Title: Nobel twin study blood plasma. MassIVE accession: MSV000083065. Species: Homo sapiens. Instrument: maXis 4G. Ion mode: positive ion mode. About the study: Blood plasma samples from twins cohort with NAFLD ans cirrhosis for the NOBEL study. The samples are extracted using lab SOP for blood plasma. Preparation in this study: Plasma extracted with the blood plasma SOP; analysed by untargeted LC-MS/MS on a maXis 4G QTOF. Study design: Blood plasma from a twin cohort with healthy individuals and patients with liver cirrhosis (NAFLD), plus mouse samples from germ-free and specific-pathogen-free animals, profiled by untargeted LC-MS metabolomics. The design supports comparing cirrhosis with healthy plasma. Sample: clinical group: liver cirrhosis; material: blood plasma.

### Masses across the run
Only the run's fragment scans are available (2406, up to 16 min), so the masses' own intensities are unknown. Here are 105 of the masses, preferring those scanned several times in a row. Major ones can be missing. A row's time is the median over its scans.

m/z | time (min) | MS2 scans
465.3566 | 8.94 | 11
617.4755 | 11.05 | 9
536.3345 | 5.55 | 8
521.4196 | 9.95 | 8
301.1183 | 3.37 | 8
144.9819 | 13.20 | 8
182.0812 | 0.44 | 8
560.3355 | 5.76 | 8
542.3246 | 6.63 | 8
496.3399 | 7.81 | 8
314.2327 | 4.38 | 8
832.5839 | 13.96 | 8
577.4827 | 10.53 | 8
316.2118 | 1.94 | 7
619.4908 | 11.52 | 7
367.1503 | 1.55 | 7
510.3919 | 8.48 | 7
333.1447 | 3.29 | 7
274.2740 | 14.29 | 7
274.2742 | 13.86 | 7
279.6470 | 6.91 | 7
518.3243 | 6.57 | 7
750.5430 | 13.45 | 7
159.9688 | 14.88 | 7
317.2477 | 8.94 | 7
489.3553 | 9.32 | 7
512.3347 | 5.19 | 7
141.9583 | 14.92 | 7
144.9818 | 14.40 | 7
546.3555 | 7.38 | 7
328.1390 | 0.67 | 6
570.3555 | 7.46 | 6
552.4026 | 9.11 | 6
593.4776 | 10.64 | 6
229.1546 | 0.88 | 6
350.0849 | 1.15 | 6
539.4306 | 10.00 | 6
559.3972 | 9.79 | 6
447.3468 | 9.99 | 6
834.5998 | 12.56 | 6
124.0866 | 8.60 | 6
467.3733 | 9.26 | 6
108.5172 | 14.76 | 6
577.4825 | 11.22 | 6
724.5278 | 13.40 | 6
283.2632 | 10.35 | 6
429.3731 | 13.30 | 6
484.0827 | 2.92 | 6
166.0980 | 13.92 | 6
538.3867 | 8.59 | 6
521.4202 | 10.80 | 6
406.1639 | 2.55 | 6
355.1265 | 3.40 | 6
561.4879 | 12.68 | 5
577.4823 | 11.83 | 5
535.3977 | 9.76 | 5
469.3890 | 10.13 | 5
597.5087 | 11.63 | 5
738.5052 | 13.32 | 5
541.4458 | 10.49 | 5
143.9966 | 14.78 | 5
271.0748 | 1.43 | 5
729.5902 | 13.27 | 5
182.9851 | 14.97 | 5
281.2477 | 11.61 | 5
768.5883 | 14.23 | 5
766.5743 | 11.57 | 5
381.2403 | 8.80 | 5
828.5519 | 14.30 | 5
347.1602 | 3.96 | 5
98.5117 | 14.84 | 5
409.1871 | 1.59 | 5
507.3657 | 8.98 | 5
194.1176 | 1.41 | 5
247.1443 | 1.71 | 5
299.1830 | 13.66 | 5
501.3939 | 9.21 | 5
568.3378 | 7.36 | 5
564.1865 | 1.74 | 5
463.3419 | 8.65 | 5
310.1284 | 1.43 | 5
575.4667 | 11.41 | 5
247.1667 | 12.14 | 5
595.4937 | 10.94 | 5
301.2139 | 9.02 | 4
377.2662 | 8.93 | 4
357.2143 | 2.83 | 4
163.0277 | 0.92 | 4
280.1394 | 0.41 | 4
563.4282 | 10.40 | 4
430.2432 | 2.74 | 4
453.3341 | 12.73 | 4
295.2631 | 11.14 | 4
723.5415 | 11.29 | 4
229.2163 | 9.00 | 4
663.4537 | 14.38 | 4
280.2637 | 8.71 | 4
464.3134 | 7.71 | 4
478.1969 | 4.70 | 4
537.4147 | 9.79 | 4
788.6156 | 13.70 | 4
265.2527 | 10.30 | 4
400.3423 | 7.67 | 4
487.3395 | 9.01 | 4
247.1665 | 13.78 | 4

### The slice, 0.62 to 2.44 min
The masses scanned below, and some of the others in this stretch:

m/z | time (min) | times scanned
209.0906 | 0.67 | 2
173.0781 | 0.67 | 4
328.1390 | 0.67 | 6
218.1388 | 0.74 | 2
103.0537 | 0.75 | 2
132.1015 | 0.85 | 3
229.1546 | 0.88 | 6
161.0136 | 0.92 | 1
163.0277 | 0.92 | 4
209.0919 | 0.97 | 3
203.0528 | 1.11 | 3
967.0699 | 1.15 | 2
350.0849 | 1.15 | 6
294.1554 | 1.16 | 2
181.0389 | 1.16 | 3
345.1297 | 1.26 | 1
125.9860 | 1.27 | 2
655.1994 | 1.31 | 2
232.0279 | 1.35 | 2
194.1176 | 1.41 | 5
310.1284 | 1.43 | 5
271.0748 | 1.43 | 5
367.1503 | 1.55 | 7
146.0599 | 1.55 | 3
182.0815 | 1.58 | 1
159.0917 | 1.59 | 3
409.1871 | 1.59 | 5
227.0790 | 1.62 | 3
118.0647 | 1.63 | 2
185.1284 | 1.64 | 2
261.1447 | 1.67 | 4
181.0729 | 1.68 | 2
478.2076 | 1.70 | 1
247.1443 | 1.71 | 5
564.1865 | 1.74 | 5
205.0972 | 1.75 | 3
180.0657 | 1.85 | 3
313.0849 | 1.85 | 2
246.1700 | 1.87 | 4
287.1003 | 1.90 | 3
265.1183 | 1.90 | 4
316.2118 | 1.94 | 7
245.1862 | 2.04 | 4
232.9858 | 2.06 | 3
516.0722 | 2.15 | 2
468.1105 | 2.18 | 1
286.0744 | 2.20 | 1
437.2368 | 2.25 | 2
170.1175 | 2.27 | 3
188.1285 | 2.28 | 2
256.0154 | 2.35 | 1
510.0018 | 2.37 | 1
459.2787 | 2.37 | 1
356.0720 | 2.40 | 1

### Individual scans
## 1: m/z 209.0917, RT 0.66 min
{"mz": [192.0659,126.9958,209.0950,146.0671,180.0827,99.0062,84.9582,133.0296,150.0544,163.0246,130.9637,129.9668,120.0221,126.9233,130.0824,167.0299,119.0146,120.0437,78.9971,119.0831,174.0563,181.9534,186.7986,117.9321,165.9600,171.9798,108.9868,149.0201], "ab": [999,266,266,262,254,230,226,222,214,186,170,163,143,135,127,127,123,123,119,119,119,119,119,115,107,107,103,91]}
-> Tentative composition C10H13N2O3+. Some main peaks are unassigned, so the spectrum may be mixed.

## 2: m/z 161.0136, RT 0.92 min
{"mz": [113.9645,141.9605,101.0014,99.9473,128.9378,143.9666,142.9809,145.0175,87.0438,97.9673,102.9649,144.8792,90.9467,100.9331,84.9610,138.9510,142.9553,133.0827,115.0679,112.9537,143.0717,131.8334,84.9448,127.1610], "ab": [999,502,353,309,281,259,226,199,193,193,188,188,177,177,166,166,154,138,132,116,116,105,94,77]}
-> Reads as inorganic or metal-containing ion. Estimated probability 0.65.

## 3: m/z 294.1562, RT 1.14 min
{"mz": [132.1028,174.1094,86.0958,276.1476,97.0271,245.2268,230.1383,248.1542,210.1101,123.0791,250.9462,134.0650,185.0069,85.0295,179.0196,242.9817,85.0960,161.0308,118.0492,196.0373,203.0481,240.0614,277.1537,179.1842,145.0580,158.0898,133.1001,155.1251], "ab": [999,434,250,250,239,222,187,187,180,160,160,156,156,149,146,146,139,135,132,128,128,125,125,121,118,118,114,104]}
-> Ion formula C12H24NO7+; adduct and structure open. A better scan would help confirm this.

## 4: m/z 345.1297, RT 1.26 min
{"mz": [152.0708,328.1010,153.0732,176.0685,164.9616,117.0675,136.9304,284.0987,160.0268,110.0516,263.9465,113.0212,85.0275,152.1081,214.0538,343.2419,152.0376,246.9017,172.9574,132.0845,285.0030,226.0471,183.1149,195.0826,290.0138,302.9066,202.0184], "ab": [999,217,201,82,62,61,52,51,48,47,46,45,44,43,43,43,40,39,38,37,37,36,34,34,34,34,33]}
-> [M+NH4]+ of C14H17NO8; a weak lead is Acetaminophen glucuronide, CC(=O)Nc1ccc(OC2OC(C(=O)O)C(O)C(O)C2O)cc1 or something close to it. Estimated probability 0.58. Likely class: Organooxygen compounds.
Assigned peaks: 328.1010: C14H18NO8+; 152.0708: C8H10NO2+; 85.0275: C4H5O2+

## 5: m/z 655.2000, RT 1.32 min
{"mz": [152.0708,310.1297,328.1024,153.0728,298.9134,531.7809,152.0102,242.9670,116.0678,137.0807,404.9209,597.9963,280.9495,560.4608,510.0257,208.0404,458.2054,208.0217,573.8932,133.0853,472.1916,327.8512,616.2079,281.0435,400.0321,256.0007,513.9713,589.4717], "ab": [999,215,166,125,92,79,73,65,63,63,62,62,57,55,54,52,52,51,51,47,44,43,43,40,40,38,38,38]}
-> Elutes with scan 4, and together they fit one molecule, C14H17NO8, as [M+NH4]+ there and [2M+H]+ here. That would make the ion C28H35N2O16+.
Assigned peaks: 328.1024: C14H18NO8+; 310.1297: C18H18N2O3+•; 152.0708: C8H10NO2+; 137.0807: C5H13O4+; 133.0853: C6H13O3+

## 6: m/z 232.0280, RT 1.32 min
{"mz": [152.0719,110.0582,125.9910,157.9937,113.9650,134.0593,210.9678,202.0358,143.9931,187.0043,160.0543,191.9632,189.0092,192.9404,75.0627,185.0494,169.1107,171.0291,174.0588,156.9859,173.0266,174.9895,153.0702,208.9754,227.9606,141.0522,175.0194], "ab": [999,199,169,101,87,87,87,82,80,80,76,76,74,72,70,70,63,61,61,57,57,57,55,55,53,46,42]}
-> Ion formula C8H10NO5S+; adduct and structure open. A better scan would help confirm this.

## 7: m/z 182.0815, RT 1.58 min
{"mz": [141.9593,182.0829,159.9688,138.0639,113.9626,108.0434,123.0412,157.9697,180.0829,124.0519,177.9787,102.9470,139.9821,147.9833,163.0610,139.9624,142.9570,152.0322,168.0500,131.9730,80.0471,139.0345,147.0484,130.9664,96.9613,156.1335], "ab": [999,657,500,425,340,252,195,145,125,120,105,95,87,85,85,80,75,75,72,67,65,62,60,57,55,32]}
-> Tentative composition C9H12NO3+. Some main peaks are unassigned, so the spectrum may be mixed.

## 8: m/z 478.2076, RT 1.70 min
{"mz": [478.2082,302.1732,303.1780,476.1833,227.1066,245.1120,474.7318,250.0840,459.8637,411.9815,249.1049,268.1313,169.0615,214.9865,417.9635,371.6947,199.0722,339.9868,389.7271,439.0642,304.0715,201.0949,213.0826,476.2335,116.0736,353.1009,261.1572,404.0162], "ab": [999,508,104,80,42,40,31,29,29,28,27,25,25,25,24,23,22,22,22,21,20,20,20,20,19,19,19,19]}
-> Tentative composition C24H32NO9+. Estimated probability 0.57.
Assigned peaks: 478.2082: C24H32NO9+ precursor; 302.1732: C18H24NO3+; 268.1313: C17H18NO2+; 227.1066: C15H15O2+
Structure candidates for C24H31NO9 [M+H]+, most likely first: 0.15 COc1ccc2c3c1OC1C(OC4OC(C(=O)O)C(O)C(O)C4O)CCC4C(C2)N(C)CCC341; 0.85 none of these

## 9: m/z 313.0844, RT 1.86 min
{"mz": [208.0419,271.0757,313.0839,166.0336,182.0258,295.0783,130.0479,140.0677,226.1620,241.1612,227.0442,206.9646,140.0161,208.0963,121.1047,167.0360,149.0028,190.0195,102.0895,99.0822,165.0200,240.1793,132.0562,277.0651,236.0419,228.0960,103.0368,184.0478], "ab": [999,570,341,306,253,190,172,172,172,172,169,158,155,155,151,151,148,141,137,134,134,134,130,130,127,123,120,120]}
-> Tentative composition C13H17N2O5S+. A better scan would help confirm this.

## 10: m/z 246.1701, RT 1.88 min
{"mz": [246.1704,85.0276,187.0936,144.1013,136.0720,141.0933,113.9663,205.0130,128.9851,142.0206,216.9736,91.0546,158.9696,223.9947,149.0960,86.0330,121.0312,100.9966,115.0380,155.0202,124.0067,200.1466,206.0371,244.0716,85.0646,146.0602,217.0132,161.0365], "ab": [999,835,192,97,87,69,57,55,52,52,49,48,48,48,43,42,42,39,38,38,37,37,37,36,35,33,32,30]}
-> Ion formula C12H24NO4+; adduct and structure open. Estimated probability 0.99.
Assigned peaks: 246.1704: C12H24NO4+ precursor; 149.0960: C10H13O+; 144.1013: C7H14NO2+; 115.0380: C5H7O3+; 91.0546: C7H7+; 85.0646: C5H9O+; 85.0276: C4H5O2+

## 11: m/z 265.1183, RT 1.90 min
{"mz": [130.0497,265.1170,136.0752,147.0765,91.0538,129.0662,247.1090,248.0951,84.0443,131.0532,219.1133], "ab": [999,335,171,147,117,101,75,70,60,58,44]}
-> [M+H]+, C13H16N2O4, N=C(O)CCC(N=C(O)Cc1ccccc1)C(=O)O, Phenylacetylglutamine [level 2]. (Organic acids and derivatives > Carboxylic acids and derivatives).
Assigned peaks: 265.1170: C13H17N2O4+ precursor; 147.0765: C5H11N2O3+; 136.0752: C8H10NO+; 130.0497: C5H8NO3+; 129.0662: C5H9N2O2+; 91.0538: C7H7+ benzyl/tropylium; 84.0443: C4H6NO+

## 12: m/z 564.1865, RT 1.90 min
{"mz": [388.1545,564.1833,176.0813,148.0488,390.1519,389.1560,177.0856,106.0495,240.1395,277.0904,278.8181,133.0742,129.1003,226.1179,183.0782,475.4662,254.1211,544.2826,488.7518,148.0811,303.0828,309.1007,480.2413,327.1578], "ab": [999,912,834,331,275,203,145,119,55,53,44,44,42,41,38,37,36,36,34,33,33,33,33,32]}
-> Ion C25H31ClN5O8+, likely [M+H]+ of C25H30ClN5O8; structure open. Estimated probability 0.95.
Assigned peaks: 564.1833: C25H31ClN5O8+ precursor; 226.1179: C10H16N3O3+; 176.0813: C9H10N3O+; 106.0495: C3H8NO3+
Structure candidates for C25H30ClN5O8 [M+H]+, most likely first: 0.21 O=C(O)C1OC(Oc2ccc(N3CCN(CCCn4nc5ccccn5c4=O)CC3)cc2Cl)C(O)C(O)C1O (in silico); 0.79 none of these

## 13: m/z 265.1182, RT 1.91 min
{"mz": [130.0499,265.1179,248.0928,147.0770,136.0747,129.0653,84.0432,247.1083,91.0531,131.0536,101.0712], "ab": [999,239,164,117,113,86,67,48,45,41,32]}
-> C13H16N2O4, seen as [M+H]+. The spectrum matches Phenylacetylglutamine, N=C(O)CCC(N=C(O)Cc1ccccc1)C(=O)O (MSI level 2). (Carboxylic acids and derivatives).
Assigned peaks: 265.1179: C13H17N2O4+ precursor; 147.0770: C5H11N2O3+; 136.0747: C8H10NO+; 130.0499: C5H8NO3+; 129.0653: C5H9N2O2+; 101.0712: C4H9N2O+; 91.0531: C7H7+ benzyl/tropylium; 84.0432: C4H6NO+

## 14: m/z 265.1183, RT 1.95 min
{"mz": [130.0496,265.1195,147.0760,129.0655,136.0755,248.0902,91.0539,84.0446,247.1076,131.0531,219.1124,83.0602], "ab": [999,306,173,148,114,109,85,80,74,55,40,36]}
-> Level 2: Phenylacetylglutamine | C13H16N2O4 | [M+H]+ | N=C(O)CCC(N=C(O)Cc1ccccc1)C(=O)O No standard was run, so an isomer is possible.
Assigned peaks: 265.1195: C13H17N2O4+ precursor; 247.1076: C13H15N2O3+; 219.1124: C12H15N2O2+; 147.0760: C5H11N2O3+; 136.0755: C8H10NO+; 130.0496: C5H8NO3+; 129.0655: C5H9N2O2+; 91.0539: C7H7+ benzyl/tropylium; 84.0446: C4H6NO+; 83.0602: C4H7N2+

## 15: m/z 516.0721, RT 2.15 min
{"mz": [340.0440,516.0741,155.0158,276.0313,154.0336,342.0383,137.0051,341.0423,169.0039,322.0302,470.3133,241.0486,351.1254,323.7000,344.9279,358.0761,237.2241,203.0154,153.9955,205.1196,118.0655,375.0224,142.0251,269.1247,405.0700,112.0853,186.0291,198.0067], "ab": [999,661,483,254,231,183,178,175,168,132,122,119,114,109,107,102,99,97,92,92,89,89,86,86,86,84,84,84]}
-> Low-mass fragments fit 118.0655 C8H8N+. Formula: undetermined. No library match.

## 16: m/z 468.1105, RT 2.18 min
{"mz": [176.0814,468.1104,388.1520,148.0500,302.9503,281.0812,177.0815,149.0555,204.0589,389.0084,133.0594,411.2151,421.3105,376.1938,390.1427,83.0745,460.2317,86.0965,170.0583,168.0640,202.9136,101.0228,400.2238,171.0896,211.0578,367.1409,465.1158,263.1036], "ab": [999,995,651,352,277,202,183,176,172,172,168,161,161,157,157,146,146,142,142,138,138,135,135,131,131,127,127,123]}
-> Ion C19H23ClN5O5S+, likely [M+H]+ of C19H22ClN5O5S; structure open. Estimated probability 0.82.
Assigned peaks: 468.1104: C19H23ClN5O5S+ precursor; 390.1427: C19H23ClN4O3+•; 388.1520: C19H23ClN5O2+; 367.1409: C16H23N4O4S+; 204.0589: C10H10N3S+; 176.0814: C9H10N3O+; 148.0500: C7H6N3O+; 101.0228: C4H5O3+; 86.0965: C5H12N+
Structure candidates for C19H22ClN5O5S [M+H]+, most likely first: 0.11 O=c1n(CCCN2CCN(c3ccc(OS(=O)(=O)O)c(Cl)c3)CC2)nc2ccccn12 (in silico); 0.10 O=c1n(CCCN2CCN(c3ccc(Cl)c(OS(=O)(=O)O)c3)CC2)nc2ccccn12 (in silico); 0.79 none of these

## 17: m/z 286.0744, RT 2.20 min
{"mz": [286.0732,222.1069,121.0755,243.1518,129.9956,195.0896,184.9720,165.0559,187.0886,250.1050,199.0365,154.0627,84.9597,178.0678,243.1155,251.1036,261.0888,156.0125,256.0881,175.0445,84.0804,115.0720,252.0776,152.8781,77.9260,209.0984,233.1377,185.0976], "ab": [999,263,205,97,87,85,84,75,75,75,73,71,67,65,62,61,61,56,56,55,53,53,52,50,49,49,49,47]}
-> Ion C15H13ClN3O+, likely [M+H]+ of C15H12ClN3O; structure open.

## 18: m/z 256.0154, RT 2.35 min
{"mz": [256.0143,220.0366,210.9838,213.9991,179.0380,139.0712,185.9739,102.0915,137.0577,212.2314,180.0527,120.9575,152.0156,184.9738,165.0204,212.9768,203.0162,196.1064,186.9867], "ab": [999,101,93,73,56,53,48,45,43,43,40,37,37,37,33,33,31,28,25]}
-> Tentative composition C9H8Cl2N5+.

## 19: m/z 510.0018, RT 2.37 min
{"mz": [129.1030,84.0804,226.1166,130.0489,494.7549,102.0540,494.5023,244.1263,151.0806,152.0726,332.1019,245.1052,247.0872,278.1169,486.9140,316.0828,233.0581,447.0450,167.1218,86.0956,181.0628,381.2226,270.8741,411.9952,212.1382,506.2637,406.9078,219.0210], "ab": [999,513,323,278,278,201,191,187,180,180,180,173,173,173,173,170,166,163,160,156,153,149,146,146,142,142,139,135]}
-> Low-mass fragments fit 130.0489 C5H8NO3+, 102.0540 C4H8NO2+, 86.0956 C5H12N+, 84.0804 C5H10N+. Often a marker: 86.0956 (leucine or isoleucine immonium), 84.0804 (lysine or pipecolate immonium); isomers are possible. Formula: undetermined. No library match.

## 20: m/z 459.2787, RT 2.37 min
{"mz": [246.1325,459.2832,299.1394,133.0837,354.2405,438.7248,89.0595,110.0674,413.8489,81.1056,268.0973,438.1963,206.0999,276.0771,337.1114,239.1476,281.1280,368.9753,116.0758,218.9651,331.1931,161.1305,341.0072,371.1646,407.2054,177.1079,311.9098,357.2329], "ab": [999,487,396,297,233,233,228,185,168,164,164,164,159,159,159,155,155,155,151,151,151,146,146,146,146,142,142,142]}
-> Tentative composition C20H43O11+. A better scan would help confirm this. Some main peaks are unassigned, so the spectrum may be mixed.

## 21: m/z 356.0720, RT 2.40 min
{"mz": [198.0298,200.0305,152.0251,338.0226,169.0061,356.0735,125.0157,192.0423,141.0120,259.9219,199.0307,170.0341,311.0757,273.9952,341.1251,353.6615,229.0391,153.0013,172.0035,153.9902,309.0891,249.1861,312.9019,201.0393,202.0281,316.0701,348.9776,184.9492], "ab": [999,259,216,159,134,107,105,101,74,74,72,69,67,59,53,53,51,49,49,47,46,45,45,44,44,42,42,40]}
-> Ion C16H19ClNO4S+, likely [M+H]+ of C16H18ClNO4S; structure open.

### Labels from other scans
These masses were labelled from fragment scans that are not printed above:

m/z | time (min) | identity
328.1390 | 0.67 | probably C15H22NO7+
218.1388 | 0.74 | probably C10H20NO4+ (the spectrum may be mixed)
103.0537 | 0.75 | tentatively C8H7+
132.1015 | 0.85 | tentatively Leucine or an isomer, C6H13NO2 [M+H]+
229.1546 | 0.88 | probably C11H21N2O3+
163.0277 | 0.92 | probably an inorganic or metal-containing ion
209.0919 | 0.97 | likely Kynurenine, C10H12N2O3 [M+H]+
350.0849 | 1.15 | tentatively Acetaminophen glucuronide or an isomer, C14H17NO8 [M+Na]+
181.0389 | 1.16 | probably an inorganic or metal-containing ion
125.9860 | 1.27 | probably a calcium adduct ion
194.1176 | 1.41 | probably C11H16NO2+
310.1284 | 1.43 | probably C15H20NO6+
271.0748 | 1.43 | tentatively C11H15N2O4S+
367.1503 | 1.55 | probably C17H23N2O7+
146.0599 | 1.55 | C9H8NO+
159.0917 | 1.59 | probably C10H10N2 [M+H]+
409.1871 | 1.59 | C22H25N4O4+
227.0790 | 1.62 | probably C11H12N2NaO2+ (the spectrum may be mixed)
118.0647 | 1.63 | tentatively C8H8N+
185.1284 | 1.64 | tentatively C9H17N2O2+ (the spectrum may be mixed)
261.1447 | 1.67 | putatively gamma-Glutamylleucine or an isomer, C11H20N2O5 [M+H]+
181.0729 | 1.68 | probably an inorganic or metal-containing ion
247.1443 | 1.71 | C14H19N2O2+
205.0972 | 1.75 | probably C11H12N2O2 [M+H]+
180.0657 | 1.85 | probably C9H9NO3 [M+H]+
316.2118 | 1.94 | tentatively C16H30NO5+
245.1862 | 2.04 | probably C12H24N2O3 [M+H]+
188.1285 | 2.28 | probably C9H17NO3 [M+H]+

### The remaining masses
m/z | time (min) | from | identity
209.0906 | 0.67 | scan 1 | tentatively C10H13N2O3+ (the spectrum may be mixed)
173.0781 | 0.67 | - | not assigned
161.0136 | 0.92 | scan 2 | probably an inorganic or metal-containing ion
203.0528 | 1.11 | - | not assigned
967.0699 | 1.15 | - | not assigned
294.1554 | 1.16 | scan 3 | probably C12H24NO7+
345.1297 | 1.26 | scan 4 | tentatively Acetaminophen glucuronide or an isomer, C14H17NO8 [M+NH4]+
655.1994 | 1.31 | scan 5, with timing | probably [2M+H]+ of the molecule that gives 345.1297 (tentatively Acetaminophen glucuronide or an isomer)
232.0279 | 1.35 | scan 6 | probably C8H10NO5S+
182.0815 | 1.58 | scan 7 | tentatively C9H12NO3+ (the spectrum may be mixed)
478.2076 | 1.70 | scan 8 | tentatively C24H32NO9+
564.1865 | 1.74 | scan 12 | probably C25H30ClN5O8 [M+H]+
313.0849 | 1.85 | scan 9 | tentatively C13H17N2O5S+
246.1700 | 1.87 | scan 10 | C12H24NO4+
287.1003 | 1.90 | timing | probably [M+Na]+ of the molecule that gives 265.1183 (putatively Phenylacetylglutamine)
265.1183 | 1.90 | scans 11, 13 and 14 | putatively Phenylacetylglutamine, C13H16N2O4 [M+H]+
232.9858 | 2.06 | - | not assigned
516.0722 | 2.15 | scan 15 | not assigned
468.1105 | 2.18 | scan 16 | probably C19H22ClN5O5S [M+H]+
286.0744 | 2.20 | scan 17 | probably C15H12ClN3O [M+H]+
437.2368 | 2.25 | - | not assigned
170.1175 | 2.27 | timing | probably [M+H-H2O]+ of the molecule that gives 188.1285 (C9H17NO3)
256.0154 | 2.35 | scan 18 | tentatively C9H8Cl2N5+
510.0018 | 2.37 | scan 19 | not assigned
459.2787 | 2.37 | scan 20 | tentatively C20H43O11+ (the spectrum may be mixed)
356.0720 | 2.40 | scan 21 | probably C16H18ClNO4S [M+H]+

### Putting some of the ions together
- At 1.26 min, 2 masses probably come from one molecule, tentatively Acetaminophen glucuronide or an isomer (C14H17NO8): 345.1297 [M+NH4]+ and 655.1994 [2M+H]+.
- At 1.90 min, 2 masses probably come from one molecule, putatively Phenylacetylglutamine (C13H16N2O4): 265.1183 [M+H]+ and 287.1003 [M+Na]+.
- At 2.28 min, 2 masses probably come from one molecule, C9H17NO3: 188.1285 [M+H]+ and 170.1175 [M+H-H2O]+.